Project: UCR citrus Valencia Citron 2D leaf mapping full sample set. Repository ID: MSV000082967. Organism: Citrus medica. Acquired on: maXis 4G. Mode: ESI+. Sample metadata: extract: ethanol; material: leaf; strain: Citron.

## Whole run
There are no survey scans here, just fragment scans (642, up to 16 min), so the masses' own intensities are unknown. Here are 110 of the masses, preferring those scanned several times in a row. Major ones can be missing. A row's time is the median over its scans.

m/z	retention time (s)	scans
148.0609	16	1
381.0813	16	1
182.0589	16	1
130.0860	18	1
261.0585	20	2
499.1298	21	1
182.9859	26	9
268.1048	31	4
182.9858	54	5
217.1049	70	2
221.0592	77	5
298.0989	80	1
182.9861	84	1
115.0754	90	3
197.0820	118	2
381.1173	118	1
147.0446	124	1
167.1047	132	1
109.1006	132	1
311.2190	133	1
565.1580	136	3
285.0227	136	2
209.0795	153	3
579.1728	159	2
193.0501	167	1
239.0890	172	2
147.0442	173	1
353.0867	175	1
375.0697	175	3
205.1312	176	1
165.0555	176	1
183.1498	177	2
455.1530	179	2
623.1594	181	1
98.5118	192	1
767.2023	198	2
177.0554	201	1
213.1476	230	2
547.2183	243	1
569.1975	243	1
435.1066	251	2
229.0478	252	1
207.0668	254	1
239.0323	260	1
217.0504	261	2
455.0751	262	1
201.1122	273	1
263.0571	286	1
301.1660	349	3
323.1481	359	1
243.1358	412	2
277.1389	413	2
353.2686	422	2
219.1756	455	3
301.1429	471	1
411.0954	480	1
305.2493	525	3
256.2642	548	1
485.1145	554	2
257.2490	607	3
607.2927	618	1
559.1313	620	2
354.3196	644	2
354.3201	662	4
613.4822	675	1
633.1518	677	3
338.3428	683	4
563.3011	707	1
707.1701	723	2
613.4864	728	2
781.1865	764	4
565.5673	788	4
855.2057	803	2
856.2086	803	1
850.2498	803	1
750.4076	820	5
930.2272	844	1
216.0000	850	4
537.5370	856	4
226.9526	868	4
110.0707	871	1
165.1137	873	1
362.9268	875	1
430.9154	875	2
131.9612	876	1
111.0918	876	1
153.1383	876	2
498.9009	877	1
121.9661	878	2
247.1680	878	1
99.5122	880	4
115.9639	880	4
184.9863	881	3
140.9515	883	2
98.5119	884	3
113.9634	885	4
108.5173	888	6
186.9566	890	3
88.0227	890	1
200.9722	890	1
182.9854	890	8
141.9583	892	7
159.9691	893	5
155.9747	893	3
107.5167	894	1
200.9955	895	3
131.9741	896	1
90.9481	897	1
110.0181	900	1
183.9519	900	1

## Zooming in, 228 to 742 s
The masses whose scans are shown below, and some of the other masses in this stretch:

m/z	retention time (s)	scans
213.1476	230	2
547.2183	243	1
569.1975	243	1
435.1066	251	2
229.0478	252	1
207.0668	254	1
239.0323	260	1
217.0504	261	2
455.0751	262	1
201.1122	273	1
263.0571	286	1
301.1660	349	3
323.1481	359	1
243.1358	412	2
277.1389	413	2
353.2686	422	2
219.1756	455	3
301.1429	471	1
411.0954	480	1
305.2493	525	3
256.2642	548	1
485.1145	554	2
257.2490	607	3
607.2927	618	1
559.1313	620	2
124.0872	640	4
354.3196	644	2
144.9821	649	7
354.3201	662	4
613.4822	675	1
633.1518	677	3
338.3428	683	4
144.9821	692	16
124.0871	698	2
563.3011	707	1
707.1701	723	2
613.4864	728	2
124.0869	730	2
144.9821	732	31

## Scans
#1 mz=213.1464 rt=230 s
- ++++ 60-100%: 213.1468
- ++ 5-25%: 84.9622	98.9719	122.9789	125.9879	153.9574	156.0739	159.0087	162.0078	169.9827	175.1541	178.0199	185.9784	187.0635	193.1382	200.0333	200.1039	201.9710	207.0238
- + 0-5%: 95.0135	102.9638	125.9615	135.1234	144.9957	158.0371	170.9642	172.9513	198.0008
Ion formula probably C12H21O3+. This scan alone may not settle the call.

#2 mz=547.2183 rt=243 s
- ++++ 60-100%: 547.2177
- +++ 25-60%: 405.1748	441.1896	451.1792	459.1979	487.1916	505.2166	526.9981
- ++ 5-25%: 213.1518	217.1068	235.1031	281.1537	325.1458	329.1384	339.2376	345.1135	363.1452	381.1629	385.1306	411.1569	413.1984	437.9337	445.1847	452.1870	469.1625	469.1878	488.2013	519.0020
Ion formula probably C28H35O11+.

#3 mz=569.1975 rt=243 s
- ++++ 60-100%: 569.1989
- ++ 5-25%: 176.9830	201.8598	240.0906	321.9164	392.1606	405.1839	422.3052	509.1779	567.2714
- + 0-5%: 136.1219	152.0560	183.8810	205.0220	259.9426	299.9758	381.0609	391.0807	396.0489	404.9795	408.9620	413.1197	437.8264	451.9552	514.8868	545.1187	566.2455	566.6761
Ion formula probably C28H34NaO11+. Another ion of the same compound would help confirm this.

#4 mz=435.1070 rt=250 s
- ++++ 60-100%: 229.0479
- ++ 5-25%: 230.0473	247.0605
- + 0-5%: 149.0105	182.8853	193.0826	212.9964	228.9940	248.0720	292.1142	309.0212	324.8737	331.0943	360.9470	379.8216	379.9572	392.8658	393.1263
Ion formula probably C22H20NaO8+. This scan alone may not settle the call. (p = 0.75).
Fragment ions: 247.0605: C13H11O5+

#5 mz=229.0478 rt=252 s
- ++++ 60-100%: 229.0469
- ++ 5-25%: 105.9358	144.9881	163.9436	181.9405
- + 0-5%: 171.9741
Ion formula probably C11H10NaO4+. Another ion of the same compound would help confirm this.

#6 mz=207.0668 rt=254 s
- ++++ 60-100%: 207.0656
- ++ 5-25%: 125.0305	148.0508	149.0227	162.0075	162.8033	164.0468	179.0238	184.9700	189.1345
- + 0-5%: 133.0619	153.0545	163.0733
The ion is C11H11O4+. This scan alone may not settle the call.

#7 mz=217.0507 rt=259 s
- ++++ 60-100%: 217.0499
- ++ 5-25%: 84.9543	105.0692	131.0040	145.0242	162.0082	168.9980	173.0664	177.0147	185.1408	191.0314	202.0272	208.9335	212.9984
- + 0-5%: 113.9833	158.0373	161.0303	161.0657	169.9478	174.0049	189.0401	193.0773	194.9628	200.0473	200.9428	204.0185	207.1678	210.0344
The ion is C12H9O4+. This scan alone may not settle the call.

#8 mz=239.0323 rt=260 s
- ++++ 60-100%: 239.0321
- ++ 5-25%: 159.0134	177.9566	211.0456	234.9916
The ion is C12H8NaO4+. Another ion of the same compound would help confirm this.

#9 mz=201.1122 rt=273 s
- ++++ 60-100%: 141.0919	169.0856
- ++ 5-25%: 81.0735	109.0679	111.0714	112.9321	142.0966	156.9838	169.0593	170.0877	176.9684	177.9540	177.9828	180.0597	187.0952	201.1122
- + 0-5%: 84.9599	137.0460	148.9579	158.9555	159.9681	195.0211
C10H17O4+; most likely C10H16O4 as [M+H]+. No structure assigned. This scan alone may not settle the call. (p = 0.81).
Fragment ions: 201.1122: C10H17O4+ (precursor); 187.0952: C9H15O4+; 169.0856: C9H13O3+; 141.0919: C8H13O2+
Ranked candidates for C10H16O4 [M+H]+: dimethyl cyclohexanedicarboxylate, COC(=O)C1CCC(C(=O)OC)CC1 (13%); dimethyl cyclohexane-1,1-dicarboxylate, COC(=O)C1(C(=O)OC)CCCCC1 (5%); not listed (82%)

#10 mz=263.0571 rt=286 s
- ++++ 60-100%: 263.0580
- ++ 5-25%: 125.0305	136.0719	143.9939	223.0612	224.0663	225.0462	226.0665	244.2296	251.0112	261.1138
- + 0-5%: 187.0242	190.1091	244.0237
Likely siloxane background ion. This scan alone may not settle the call. (p = 0.93)

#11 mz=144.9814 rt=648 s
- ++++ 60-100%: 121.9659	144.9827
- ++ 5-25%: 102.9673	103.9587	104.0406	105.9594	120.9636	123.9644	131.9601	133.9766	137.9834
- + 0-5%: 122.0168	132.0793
Likely inorganic or metal-containing ion. (p = 0.80)

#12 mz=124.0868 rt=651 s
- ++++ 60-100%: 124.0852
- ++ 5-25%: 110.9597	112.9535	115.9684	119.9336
C6H10N3+; most likely C6H9N3 as [M+H]+. No structure assigned.

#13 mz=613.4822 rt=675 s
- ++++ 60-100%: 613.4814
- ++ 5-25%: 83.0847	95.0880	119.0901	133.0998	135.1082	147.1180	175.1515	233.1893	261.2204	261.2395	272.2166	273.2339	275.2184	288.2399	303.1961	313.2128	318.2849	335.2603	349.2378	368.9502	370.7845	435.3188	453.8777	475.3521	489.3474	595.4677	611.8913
Ion formula probably C39H65O5+.

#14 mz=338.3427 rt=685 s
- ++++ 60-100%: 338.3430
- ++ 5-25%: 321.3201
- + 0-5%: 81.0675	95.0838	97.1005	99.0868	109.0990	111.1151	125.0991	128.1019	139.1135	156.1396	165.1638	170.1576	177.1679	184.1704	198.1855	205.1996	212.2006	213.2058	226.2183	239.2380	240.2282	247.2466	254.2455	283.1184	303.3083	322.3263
Ion formula probably C22H44NO+.

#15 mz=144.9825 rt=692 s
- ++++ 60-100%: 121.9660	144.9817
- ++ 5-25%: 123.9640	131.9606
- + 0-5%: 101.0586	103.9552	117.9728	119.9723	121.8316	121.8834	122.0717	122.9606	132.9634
Likely inorganic or metal-containing ion. (p = 0.80)

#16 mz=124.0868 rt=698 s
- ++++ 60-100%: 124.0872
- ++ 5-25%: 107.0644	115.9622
Ion formula probably C6H10N3+. This scan alone may not settle the call.

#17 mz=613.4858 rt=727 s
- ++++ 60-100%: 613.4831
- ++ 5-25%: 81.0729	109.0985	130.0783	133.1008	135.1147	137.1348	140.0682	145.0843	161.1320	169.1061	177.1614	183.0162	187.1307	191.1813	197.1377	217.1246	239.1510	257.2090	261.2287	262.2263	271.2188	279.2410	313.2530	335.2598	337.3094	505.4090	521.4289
The ion is C39H65O5+. This scan alone may not settle the call.

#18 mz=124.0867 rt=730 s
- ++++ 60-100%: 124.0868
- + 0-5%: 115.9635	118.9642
Ion formula probably C6H10N3+. This scan alone may not settle the call.

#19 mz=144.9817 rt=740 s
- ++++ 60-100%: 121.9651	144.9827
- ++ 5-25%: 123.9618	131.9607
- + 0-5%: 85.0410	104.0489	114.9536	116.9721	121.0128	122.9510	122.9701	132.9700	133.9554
Likely inorganic or metal-containing ion. (p = 0.80)

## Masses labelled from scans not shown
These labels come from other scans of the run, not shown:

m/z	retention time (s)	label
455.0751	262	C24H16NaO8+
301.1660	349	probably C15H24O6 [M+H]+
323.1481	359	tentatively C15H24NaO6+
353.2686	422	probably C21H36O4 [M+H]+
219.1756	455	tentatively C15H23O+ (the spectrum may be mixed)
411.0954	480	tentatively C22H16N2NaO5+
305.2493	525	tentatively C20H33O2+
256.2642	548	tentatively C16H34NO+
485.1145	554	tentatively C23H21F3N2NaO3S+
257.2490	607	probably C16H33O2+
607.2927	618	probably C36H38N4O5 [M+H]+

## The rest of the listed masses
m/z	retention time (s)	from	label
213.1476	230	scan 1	tentatively C12H21O3+
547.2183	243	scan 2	tentatively C28H35O11+
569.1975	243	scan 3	tentatively C28H34NaO11+
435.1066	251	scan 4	tentatively C22H20NaO8+
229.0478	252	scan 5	tentatively C11H10NaO4+
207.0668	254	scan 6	probably C11H11O4+
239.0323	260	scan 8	probably C12H8NaO4+
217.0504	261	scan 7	probably C12H9O4+
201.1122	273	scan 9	probably C10H16O4 [M+H]+
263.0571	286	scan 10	probably a siloxane background ion
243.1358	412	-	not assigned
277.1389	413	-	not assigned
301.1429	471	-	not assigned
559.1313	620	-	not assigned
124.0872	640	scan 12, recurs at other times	probably C6H9N3 [M+H]+ (perhaps background, or a peak's tail)
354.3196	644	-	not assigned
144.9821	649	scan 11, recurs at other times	probably an inorganic or metal-containing ion (perhaps background, or a peak's tail)
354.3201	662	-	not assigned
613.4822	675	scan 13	tentatively C39H65O5+
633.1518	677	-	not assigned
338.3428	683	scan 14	tentatively C22H44NO+
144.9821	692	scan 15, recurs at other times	probably an inorganic or metal-containing ion (perhaps background, or a peak's tail)
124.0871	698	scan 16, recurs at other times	tentatively C6H10N3+ (perhaps background, or a peak's tail)
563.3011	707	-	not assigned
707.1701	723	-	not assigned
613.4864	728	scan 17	probably C39H65O5+
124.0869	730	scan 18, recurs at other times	tentatively C6H10N3+ (perhaps background, or a peak's tail)
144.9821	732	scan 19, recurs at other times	probably an inorganic or metal-containing ion (perhaps background, or a peak's tail)